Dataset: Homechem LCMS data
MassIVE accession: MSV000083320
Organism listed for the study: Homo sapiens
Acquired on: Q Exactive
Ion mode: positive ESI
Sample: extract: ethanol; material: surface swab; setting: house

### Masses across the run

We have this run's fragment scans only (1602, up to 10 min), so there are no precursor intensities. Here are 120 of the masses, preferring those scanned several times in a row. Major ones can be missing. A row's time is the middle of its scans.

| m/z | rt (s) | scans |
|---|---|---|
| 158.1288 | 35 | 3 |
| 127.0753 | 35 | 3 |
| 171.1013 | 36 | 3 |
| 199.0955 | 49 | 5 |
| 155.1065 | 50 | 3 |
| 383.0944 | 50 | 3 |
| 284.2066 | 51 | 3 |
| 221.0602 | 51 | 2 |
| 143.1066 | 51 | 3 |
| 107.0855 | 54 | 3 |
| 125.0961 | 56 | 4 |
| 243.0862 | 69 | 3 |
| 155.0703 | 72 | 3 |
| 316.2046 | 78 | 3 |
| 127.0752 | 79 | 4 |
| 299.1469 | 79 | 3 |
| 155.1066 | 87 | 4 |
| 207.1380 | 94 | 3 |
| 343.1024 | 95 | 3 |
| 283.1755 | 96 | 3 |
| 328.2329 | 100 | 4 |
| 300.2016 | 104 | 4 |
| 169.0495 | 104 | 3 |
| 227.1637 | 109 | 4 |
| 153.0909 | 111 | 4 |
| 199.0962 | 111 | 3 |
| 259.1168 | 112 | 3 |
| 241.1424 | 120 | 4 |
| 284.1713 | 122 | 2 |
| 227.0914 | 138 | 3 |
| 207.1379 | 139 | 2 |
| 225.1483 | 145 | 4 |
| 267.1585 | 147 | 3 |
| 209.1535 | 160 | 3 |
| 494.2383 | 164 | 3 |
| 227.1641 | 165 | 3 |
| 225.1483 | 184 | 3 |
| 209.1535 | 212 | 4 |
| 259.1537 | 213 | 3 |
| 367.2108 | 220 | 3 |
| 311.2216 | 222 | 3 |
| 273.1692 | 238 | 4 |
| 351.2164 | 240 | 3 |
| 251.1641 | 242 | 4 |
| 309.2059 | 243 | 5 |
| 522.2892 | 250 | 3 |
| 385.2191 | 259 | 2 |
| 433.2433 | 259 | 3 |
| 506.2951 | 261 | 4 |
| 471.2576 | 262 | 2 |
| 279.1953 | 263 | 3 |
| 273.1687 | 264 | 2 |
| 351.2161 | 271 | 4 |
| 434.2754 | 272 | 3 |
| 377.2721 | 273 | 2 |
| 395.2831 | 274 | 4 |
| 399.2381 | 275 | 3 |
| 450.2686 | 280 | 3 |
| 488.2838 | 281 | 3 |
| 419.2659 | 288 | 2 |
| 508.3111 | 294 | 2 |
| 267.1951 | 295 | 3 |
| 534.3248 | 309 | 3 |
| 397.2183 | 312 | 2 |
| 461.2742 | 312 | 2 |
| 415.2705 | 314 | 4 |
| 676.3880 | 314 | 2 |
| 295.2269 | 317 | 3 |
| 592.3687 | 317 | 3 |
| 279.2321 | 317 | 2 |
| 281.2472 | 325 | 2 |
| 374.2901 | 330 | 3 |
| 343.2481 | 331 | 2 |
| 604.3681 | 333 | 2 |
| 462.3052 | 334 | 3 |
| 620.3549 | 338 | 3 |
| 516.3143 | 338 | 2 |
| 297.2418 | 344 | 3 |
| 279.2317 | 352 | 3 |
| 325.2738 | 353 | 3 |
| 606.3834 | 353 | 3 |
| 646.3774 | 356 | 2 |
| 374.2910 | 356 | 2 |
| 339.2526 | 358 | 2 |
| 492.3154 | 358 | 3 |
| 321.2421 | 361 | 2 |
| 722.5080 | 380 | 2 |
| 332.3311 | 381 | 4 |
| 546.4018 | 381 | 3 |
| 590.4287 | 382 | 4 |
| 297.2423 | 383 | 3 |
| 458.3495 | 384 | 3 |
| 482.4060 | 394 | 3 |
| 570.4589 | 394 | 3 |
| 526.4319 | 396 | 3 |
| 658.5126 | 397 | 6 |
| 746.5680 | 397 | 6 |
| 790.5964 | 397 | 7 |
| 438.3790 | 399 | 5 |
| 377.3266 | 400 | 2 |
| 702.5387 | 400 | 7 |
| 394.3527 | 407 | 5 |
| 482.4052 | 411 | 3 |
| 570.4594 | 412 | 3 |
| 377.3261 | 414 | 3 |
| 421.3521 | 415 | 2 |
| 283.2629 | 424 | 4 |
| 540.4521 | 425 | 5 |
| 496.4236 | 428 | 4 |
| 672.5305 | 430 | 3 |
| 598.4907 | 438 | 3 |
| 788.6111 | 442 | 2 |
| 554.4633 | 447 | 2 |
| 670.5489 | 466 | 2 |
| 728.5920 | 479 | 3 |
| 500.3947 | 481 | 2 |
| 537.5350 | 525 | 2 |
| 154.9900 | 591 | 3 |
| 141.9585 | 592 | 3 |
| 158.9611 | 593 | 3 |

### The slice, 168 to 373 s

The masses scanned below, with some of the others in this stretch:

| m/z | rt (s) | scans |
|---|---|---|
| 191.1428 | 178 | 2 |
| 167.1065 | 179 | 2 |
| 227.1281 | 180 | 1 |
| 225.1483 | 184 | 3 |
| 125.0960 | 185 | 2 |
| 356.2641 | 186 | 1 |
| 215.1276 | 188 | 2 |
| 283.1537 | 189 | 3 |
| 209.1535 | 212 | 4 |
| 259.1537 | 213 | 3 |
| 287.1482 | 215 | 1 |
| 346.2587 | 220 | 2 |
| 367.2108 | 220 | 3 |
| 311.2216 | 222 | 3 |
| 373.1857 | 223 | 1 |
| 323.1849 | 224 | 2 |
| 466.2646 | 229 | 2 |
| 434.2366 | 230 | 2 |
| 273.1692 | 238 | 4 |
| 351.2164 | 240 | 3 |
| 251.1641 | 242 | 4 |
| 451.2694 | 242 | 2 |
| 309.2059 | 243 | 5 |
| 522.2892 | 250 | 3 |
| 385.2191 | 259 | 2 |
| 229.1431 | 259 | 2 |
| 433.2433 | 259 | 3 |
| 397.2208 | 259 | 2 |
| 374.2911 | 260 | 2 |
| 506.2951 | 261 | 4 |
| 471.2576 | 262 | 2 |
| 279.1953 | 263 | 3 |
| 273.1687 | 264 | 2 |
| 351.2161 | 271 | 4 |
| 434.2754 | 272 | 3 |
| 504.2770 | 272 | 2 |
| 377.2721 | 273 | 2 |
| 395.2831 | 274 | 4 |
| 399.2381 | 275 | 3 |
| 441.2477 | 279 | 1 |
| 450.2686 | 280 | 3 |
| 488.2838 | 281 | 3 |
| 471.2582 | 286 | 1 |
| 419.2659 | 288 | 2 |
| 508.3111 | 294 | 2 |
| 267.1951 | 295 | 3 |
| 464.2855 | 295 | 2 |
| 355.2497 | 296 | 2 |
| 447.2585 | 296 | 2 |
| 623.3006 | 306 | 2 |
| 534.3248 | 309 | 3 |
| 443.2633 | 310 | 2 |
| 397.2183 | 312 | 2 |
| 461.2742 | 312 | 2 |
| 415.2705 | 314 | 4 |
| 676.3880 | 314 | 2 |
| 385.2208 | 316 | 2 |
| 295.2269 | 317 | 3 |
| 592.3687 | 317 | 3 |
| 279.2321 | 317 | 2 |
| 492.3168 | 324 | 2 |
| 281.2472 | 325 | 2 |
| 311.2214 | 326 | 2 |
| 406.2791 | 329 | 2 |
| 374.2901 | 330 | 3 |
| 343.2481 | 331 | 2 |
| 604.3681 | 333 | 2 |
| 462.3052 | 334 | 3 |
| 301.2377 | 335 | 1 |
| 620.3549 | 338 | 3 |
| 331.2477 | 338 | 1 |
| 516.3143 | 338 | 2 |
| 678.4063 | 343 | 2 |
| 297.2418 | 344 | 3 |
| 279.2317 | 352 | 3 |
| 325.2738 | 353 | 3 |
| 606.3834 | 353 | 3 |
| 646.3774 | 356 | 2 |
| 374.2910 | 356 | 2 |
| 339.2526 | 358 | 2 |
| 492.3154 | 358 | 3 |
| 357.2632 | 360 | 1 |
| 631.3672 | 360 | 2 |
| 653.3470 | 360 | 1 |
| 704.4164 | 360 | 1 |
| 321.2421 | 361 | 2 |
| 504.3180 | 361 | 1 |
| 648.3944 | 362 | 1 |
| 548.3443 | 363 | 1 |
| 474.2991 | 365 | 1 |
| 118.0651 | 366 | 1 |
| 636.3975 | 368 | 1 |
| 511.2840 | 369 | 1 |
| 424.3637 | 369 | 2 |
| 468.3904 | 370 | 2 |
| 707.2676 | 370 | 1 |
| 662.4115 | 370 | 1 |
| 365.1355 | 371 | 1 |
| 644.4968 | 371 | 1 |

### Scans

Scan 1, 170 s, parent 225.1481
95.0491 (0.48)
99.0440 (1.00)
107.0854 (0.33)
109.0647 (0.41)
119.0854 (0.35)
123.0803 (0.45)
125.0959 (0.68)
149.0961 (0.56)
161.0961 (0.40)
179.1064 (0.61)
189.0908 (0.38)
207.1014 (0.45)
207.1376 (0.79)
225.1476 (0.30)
Peaks explained: 207.1376 C13H19O2+, 179.1064 C11H15O2+, 149.0961 C10H13O+, 99.0440 C5H7O2+. The ion is C13H21O3+. Estimated probability 1.00.

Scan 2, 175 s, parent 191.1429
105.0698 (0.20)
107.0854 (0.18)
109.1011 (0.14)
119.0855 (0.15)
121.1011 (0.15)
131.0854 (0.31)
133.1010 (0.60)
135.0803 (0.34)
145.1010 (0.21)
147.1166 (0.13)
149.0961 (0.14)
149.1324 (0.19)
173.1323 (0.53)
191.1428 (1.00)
Peaks explained: 173.1323 C13H17+, 133.1010 C10H13+. Level 3: related to the [M+H]+ ion of b-Caryophyllene oxide, C=C1CCC2OC2(C)CCC2C1CC2(C)C, with -C2H6 (-30.0470 Da). 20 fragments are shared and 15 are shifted. Formula C13H18O, [M+H]+. Treat the relationship as a lead only.

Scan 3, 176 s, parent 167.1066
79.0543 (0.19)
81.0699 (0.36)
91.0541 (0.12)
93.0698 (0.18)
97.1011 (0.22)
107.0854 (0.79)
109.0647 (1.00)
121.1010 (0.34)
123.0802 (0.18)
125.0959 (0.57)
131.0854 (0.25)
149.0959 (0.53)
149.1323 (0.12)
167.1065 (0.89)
The ion is C10H15O2+. Estimated probability 1.00.

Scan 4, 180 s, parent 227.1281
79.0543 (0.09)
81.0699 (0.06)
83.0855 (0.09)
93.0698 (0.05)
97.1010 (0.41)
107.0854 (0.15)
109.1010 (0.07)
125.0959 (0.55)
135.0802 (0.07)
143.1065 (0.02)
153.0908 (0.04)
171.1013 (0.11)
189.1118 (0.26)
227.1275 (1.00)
Fragments: 189.1118 C9H17O4+, 171.1013 C9H15O3+, 107.0854 C8H11+, 97.1010 C7H13+, 83.0855 C6H11+, 79.0543 C6H7+. The ion is C12H19O4+. Estimated probability 1.00.

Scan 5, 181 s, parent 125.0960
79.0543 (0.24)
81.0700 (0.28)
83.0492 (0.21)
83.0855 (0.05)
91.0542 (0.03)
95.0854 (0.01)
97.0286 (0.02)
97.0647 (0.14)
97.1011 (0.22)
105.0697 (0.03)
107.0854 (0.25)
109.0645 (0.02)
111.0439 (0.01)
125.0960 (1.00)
Peaks explained: 107.0854 C8H11+, 81.0700 C6H9+. The ion is C8H13O+. Estimated probability 1.00. Likely class: Organooxygen compounds.

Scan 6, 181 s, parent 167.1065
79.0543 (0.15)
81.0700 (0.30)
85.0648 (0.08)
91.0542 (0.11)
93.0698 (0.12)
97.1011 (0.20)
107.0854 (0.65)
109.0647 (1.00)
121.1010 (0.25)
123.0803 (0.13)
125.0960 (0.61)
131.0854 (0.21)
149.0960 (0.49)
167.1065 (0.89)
Fragments: 149.0960 C10H13O+, 131.0854 C10H11+, 121.1010 C9H13+, 109.0647 C7H9O+, 107.0854 C8H11+, 81.0700 C6H9+. Ion C10H15O2+, likely [M+H]+ of C10H14O2; structure open. Estimated probability 0.83.

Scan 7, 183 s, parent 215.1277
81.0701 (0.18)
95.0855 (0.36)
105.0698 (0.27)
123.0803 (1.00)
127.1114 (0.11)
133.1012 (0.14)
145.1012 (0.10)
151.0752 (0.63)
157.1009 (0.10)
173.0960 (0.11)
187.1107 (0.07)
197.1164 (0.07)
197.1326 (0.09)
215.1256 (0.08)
Assigned product ions: 151.0752 C9H11O2+, 123.0803 C8H11O+, 105.0698 C8H9+, 95.0855 C7H11+. The ion is C11H19O4+. Estimated probability 1.00.

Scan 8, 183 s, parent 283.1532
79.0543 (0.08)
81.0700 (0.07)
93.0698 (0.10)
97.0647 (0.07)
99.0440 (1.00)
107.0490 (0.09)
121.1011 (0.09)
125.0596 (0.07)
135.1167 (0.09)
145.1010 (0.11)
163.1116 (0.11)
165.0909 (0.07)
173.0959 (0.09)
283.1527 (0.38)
Assigned product ions: 163.1116 C11H15O+, 99.0440 C5H7O2+. The ion is C15H23O5+. Estimated probability 0.99.

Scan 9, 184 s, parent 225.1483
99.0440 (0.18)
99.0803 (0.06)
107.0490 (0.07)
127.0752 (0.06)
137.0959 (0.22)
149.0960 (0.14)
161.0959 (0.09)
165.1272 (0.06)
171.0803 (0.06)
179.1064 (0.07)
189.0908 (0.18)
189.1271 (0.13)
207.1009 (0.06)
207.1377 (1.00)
Peaks explained: 207.1377 C13H19O2+, 189.1271 C13H17O+, 161.0959 C11H13O+, 149.0960 C10H13O+, 137.0959 C9H13O+, 99.0440 C5H7O2+. Ion C13H21O3+, likely [M+H]+ of C13H20O3; structure open. Estimated probability 0.93.

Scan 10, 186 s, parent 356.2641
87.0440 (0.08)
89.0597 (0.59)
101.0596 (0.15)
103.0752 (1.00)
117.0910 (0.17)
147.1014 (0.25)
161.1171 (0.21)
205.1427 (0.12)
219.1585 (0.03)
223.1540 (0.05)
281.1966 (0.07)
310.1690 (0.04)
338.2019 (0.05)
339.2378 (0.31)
Peaks explained: 103.0752 C5H11O2+, 89.0597 C4H9O2+. Ion C16H38NO7+, likely [M+NH4]+ of C16H34O7; structure open. Estimated probability 0.98. Likely class: Organooxygen compounds.
Ranked candidates for C16H34O7 [M+NH4]+:
  0.07 OCCCOCCCOCCCOCCCOCCOCCO (in silico)
  0.04 CC(O)COC(C)COC(C)COC(C)COCCOCCO
  0.89 none of these

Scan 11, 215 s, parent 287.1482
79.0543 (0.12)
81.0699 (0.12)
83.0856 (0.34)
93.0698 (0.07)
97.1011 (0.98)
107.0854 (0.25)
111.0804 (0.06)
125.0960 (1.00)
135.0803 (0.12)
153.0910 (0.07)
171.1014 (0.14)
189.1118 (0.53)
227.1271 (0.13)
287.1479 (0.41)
Assigned product ions: 189.1118 C9H17O4+, 97.1011 C7H13+. The ion is C14H23O6+. Estimated probability 0.99.

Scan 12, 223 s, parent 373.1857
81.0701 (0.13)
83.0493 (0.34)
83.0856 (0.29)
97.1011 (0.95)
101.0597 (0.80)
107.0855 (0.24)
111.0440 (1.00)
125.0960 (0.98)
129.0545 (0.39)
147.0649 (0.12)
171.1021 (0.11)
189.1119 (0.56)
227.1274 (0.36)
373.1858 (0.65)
Best ion formula, uncertain: C18H29O8+. This ion alone may not settle the call. Estimated probability 0.82.

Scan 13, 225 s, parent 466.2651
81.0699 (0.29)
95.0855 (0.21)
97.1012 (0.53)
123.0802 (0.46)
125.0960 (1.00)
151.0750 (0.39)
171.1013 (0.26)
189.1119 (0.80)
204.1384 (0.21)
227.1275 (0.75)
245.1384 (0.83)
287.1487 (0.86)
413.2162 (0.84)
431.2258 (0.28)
Peaks explained: 413.2162 C21H33O8+, 287.1487 C14H23O6+. The ion is C21H40NO10+. Estimated probability 1.00.

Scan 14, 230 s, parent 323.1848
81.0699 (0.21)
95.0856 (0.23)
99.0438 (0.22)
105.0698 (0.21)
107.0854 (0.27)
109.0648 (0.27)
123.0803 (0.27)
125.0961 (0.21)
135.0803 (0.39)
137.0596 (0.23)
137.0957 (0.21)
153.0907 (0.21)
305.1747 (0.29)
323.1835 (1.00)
Fragments: 305.1747 C18H25O4+, 109.0648 C7H9O+. Best ion formula, uncertain: C18H27O5+. Estimated probability 0.82.

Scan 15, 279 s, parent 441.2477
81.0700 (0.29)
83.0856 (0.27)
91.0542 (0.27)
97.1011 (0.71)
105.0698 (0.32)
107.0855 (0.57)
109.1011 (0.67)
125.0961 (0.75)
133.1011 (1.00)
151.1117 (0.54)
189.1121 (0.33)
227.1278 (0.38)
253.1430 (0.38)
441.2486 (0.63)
Best ion formula, uncertain: C23H37O8+. This ion alone may not settle the call. Estimated probability 0.85.

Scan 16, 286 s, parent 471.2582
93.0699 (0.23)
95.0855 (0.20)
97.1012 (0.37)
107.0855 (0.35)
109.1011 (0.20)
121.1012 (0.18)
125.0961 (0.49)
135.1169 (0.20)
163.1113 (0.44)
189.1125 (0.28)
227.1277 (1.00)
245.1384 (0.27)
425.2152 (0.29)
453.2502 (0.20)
Fragment formulas: 227.1277 C12H19O4+, 163.1113 C11H15O+, 97.1012 C7H13+. Best ion formula, uncertain: C24H39O9+. Estimated probability 0.89.

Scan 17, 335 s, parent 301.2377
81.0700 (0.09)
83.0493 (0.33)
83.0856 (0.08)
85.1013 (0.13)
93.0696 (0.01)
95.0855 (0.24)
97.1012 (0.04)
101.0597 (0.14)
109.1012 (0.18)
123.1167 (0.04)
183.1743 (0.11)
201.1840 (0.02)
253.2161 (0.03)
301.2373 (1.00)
Fragments: 109.1012 C8H13+, 95.0855 C7H11+, 83.0493 C5H7O+. Ion C17H33O4+, likely [M+H]+ of C17H32O4; structure open. Estimated probability 0.82.

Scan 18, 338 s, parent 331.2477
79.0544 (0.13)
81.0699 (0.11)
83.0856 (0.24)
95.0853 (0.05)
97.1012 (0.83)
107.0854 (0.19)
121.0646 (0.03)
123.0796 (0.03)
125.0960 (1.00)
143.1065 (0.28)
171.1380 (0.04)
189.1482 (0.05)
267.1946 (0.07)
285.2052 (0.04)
Fragments: 143.1065 C8H15O2+, 97.1012 C7H13+. Level 3: related to the [M+H]+ ion of Dibutyl nonanedioate, CCCCOC(=O)CCCCCCCC(=O)OCCCC, with +CH2O (+30.0106 Da). (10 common, 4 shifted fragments) Likely C18H34O5, observed as [M+H]+. The link is tentative.

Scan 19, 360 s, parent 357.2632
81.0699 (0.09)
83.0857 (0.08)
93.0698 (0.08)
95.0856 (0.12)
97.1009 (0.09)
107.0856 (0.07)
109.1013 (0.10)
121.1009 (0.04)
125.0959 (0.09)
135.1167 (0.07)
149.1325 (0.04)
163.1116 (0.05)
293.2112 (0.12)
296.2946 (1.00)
Fragment formulas: 293.2112 C18H29O3+, 109.1013 C8H13+, 95.0856 C7H11+, 81.0699 C6H9+. Ion C20H37O5+, likely [M+H]+ of C20H36O5; structure open. Much of the strong signal is not assigned to this ion.

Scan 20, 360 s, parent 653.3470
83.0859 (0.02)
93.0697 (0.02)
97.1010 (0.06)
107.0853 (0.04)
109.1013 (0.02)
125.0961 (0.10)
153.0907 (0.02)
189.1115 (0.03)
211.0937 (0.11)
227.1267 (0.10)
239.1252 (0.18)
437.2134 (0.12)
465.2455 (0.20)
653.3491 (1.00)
Fragment formulas: 465.2455 C23H38NaO8+, 437.2134 C21H34NaO8+, 239.1252 C11H20NaO4+, 227.1267 C12H19O4+, 211.0937 C9H16NaO4+, 97.1010 C7H13+. Best ion formula, uncertain: C32H54NaO12+. Estimated probability 0.72.
Ranked candidates for C32H54O12 [M+Na]+:
  0.11 CCOC(=O)CCCCCCCC(=O)OCC(COC(=O)CCCCCCCC(=O)O)OC(=O)CCCCCCCC(=O)O (in silico)
  0.89 none of these

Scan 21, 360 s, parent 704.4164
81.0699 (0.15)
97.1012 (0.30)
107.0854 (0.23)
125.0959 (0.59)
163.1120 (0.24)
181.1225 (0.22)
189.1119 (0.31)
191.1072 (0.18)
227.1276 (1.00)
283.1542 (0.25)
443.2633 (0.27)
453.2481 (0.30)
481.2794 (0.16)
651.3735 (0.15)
Fragments with one fitting formula: 163.1120 C11H15O+, 107.0854 C8H11+, 97.1012 C7H13+, 81.0699 C6H9+. Tentative formulas, best first: C42H58NO8+ 0.32. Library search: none.

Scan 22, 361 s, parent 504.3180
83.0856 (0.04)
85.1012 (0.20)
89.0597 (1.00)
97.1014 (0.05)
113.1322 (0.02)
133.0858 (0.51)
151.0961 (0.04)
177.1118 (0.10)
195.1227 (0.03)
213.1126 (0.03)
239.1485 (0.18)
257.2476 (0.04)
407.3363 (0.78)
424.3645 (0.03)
Peaks explained: 407.3363 C22H47O6+, 133.0858 C6H13O3+, 89.0597 C4H9O2+. [M+NH4]+ of C22H46O9S; probably C12-alkyl-5-ethoxy-sulfate, CCCCCCCCCCCCOCCOCCOCCOCCOCCOS(=O)(=O)O or a near isomer. Estimated probability 0.74. Likely class: Organic sulfuric acids and derivatives.

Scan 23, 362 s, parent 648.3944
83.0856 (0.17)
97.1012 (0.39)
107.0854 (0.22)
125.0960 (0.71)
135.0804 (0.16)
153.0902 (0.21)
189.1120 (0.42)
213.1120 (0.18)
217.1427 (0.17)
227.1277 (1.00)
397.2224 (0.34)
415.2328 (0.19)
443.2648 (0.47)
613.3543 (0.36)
Peaks explained: 443.2648 C23H39O8+, 397.2224 C21H33O7+, 227.1277 C12H19O4+, 189.1120 C9H17O4+, 107.0854 C8H11+, 97.1012 C7H13+. Ion C32H58NO12+, likely [M+NH4]+ of C32H54O12; structure open. Estimated probability 0.89.

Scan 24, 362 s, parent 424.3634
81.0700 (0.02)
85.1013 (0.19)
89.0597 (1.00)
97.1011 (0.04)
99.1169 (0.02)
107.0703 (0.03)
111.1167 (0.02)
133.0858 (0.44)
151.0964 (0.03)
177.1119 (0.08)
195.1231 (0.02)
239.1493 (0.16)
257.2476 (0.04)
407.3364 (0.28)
Precursor loses NH3 to 407.3364. Assigned product ions: 407.3364 C22H47O6+, 239.1493 C10H23O6+, 85.1013 C6H13+. [M+NH4]+ of C22H46O6; probably Laureth-5, CCCCCCCCCCCCOCCOCCOCCOCCOCCO or a near isomer. Estimated probability 0.82. Likely class: Organooxygen compounds.

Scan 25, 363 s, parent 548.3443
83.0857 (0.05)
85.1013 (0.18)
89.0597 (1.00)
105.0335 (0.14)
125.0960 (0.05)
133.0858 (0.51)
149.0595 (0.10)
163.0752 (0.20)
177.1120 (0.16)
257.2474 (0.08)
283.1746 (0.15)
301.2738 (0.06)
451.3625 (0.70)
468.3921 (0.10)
Peaks explained: 451.3625 C24H51O7+, 177.1120 C8H17O4+, 163.0752 C10H11O2+, 133.0858 C6H13O3+, 89.0597 C4H9O2+, 85.1013 C6H13+. [M+NH4]+ of C24H50O10S; a weak lead is CCCCCCCCCCCCOCCOCCOCCOCCOCCOCCOS(=O)(=O)O or something close to it. Estimated probability 0.58. Likely class: Organic sulfuric acids and derivatives.

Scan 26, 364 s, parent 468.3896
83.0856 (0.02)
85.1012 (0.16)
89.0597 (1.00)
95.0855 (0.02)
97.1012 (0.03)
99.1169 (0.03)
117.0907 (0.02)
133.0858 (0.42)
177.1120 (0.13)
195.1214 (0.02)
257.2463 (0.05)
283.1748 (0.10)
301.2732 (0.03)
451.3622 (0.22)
Precursor loses NH3 to 451.3622. Assigned product ions: 451.3622 C24H51O7+, 85.1012 C6H13+. Ion C24H54NO7+, likely [M+NH4]+ of C24H50O7; structure open. Estimated probability 0.81. Likely class: Organooxygen compounds.
Ranked candidates for C24H50O7 [M+NH4]+:
  0.38 Hexaethylene glycol monododecyl ether, CCCCCCCCCCCCOCCOCCOCCOCCOCCOCCO
  0.05 CCCCCCCCCCC(C)OCCOCCOCCOCCOCCOCCO (in silico)
  0.57 none of these

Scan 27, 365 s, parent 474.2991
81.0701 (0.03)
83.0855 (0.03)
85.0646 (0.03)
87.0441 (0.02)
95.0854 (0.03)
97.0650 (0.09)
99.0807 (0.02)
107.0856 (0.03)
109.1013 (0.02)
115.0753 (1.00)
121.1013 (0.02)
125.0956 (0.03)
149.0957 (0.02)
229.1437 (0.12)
Fragments with one fitting formula: 115.0753 C6H11O2+, 97.0650 C6H9O+. No confident formula. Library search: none.

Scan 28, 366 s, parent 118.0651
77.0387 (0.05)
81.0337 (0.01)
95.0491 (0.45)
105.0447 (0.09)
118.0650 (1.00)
Best ion formula, uncertain: C8H8N+.

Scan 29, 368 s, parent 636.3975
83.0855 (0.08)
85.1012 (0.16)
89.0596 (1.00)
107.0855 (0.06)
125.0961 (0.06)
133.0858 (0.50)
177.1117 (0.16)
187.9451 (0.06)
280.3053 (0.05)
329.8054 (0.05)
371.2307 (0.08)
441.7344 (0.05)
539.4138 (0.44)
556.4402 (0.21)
Precursor loses SO3 to 556.4402. Peaks explained: 133.0858 C6H13O3+, 89.0596 C4H9O2+. [M+NH4]+ of C28H58O12S; probably CCCCCCCCCCCCOCCOCCOCCOCCOCCOCCOCCOCCOS(=O)(=O)O or a near isomer. Estimated probability 0.70. Likely class: Organic sulfuric acids and derivatives.

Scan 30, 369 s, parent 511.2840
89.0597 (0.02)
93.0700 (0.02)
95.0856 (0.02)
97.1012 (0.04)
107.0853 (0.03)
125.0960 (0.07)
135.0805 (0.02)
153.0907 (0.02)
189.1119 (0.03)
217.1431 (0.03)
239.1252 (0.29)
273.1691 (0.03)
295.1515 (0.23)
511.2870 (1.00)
Fragments with one fitting formula: 107.0853 C8H11+, 97.1012 C7H13+, 95.0856 C7H11+, 93.0700 C7H9+, 89.0597 C4H9O2+. No confident formula. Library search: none.

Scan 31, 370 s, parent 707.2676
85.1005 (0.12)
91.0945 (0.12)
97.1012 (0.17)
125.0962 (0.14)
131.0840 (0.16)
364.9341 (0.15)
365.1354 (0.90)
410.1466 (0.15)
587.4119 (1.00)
Fragments with one fitting formula: 97.1012 C7H13+, 85.1005 C6H13+. No confident formula. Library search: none.

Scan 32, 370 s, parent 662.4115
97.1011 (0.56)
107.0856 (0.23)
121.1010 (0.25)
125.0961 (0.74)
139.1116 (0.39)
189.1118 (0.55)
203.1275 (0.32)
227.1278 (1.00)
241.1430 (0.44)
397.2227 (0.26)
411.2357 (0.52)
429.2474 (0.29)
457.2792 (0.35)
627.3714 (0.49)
Peaks explained: 411.2357 C22H35O7+, 227.1278 C12H19O4+, 189.1118 C9H17O4+, 97.1011 C7H13+. Best ion formula, uncertain: C33H60NO12+.

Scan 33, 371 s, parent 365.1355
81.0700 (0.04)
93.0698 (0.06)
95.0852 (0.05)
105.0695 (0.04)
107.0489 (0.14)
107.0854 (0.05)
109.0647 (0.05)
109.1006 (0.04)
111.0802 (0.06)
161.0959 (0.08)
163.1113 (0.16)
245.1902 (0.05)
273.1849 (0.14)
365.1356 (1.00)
Ion C20H22NaO5+, likely [M+Na]+ of C20H22O5; structure open. Estimated probability 0.83.

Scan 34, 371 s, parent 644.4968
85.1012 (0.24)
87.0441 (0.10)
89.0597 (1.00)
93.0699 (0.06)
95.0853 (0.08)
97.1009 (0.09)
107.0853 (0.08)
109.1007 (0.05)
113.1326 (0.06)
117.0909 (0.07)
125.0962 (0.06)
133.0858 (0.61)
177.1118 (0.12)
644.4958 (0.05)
Fragments: 177.1118 C8H17O4+, 133.0858 C6H13O3+, 97.1009 C7H13+, 89.0597 C4H9O2+, 87.0441 C4H7O2+, 85.1012 C6H13+. [M+NH4]+ of C32H66O11; a weak lead is CCCCCCCCCCCCOCCOCCOCCOCCOCCOCCOCCOCCOCCOCCO or something close to it. Estimated probability 0.64.

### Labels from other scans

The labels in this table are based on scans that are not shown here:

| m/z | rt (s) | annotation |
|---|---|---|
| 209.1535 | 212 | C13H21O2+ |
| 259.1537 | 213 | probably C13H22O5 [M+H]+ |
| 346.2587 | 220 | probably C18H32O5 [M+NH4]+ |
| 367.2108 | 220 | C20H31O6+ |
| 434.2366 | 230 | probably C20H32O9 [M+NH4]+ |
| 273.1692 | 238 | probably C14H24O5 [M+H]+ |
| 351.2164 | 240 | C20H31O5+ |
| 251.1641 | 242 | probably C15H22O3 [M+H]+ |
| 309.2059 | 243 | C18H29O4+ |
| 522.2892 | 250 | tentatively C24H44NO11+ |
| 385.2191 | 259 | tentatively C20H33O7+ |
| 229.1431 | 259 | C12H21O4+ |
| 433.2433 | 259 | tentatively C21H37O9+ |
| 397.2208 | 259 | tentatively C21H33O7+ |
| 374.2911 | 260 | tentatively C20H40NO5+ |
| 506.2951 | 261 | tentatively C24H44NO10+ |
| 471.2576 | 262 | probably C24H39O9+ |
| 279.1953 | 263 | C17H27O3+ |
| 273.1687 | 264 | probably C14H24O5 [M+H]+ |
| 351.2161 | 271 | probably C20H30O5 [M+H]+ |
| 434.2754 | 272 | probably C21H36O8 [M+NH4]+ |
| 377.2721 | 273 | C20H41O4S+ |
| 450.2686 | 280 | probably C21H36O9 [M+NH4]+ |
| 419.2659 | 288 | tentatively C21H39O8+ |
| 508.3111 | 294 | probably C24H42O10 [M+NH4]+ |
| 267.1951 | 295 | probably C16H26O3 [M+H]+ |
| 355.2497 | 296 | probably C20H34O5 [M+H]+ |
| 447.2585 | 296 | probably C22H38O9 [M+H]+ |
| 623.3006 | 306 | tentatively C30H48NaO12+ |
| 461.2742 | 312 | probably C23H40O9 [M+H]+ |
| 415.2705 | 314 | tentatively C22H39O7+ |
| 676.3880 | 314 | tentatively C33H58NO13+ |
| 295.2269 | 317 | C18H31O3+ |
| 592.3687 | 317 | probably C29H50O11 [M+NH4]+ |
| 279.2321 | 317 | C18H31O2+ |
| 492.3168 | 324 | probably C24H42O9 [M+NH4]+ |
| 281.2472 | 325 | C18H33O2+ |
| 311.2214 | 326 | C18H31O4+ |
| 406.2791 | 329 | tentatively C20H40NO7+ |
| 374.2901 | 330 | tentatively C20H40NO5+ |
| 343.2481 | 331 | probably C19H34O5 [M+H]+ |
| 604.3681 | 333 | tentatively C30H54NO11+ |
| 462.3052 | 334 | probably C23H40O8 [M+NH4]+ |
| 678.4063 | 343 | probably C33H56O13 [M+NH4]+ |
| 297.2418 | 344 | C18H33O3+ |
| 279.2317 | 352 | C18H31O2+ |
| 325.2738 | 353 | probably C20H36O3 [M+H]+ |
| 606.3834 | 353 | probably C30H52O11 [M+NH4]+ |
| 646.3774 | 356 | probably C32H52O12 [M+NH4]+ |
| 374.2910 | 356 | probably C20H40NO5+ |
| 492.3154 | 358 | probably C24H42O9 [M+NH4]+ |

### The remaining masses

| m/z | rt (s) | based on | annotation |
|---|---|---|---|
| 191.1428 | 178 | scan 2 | probably C13H18O [M+H]+ |
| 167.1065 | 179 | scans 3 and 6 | probably C10H14O2 [M+H]+ |
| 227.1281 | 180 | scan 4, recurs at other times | C12H19O4+ (perhaps background, or a peak's tail) |
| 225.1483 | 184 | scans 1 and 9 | probably C13H20O3 [M+H]+ |
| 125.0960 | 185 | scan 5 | C8H13O+ |
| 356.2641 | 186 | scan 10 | probably C16H34O7 [M+NH4]+ |
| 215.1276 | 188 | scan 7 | C11H19O4+ |
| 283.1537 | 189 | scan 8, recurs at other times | C15H23O5+ (perhaps background, or a peak's tail) |
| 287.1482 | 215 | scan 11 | C14H23O6+ |
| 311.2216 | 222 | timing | probably [M+H-H2O]+ of the molecule that gives 346.2587 (C18H32O5) |
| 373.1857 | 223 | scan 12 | tentatively C18H29O8+ |
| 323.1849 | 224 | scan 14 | tentatively C18H27O5+ |
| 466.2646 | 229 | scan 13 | C21H40NO10+ |
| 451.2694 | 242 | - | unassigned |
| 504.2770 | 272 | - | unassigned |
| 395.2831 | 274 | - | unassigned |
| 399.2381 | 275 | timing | probably [M+H-H2O]+ of the molecule that gives 434.2754 (C21H36O8) |
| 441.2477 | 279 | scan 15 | tentatively C23H37O8+ |
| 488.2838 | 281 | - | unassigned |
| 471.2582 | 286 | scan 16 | tentatively C24H39O9+ |
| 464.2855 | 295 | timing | probably [M+NH4]+ of the molecule that gives 447.2585 (C22H38O9) |
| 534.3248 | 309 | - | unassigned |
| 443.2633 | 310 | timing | probably [M+H-H2O]+ of the molecule that gives 461.2742 (C23H40O9) |
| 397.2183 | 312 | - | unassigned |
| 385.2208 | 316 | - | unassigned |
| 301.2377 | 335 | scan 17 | probably C17H32O4 [M+H]+ |
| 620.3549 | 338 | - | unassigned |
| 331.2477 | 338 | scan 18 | probably C18H34O5 [M+H]+ |
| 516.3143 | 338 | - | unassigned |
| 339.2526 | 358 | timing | probably [M+H-H2O]+ of the molecule that gives 357.2632 (C20H36O5) |
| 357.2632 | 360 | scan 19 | probably C20H36O5 [M+H]+ (the spectrum may be mixed) |
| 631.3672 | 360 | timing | probably [M+H]+ of the molecule that gives 648.3944 (C32H54O12) |
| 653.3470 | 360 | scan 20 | tentatively C32H54NaO12+ |
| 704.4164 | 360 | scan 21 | unassigned |
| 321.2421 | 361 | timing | probably [M+H-2H2O]+ of the molecule that gives 357.2632 (C20H36O5) |
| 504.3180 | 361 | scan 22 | likely C12-alkyl-5-ethoxy-sulfate or an isomer, C22H46O9S [M+NH4]+, usually a lab contaminant |
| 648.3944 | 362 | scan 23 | probably C32H54O12 [M+NH4]+ |
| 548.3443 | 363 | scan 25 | tentatively CCCCCCCCCCCCOCCOCCOCCOCCOCCOCCOS(=O)(=O)O or an isomer, C24H50O10S [M+NH4]+, usually a lab contaminant |
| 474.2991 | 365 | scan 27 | unassigned |
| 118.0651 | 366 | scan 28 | tentatively C8H8N+ |
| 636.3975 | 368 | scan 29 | likely CCCCCCCCCCCCOCCOCCOCCOCCOCCOCCOCCOCCOS(=O)(=O)O or an isomer, C28H58O12S [M+NH4]+, usually a lab contaminant |
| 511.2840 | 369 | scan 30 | unassigned |
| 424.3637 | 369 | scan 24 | likely Laureth-5 or an isomer, C22H46O6 [M+NH4]+, usually a lab contaminant |
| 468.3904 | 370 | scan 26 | probably C24H50O7 [M+NH4]+ |
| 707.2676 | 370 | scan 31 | unassigned |
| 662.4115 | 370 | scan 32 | tentatively C33H60NO12+ |
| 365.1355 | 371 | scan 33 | probably C20H22O5 [M+Na]+ |
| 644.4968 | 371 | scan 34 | tentatively CCCCCCCCCCCCOCCOCCOCCOCCOCCOCCOCCOCCOCCOCCO or an isomer, C32H66O11 [M+NH4]+, usually a lab contaminant |

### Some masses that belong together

- At 220 s, 2 masses probably come from one molecule, C18H32O5: 346.2587 [M+NH4]+ and 311.2216 [M+H-H2O]+.
- At 272 s, 2 masses probably come from one molecule, C21H36O8: 434.2754 [M+NH4]+ and 399.2381 [M+H-H2O]+.
- At 296 s, 2 masses probably come from one molecule, C22H38O9: 447.2585 [M+H]+ and 464.2855 [M+NH4]+.
- At 312 s, 2 masses probably come from one molecule, C23H40O9: 461.2742 [M+H]+ and 443.2633 [M+H-H2O]+.
- At 360 s, 3 masses probably come from one molecule, C20H36O5: 357.2632 [M+H]+, 339.2526 [M+H-H2O]+ and 321.2421 [M+H-2H2O]+.
- At 362 s, 2 masses probably come from one molecule, C32H54O12: 648.3944 [M+NH4]+ and 631.3672 [M+H]+.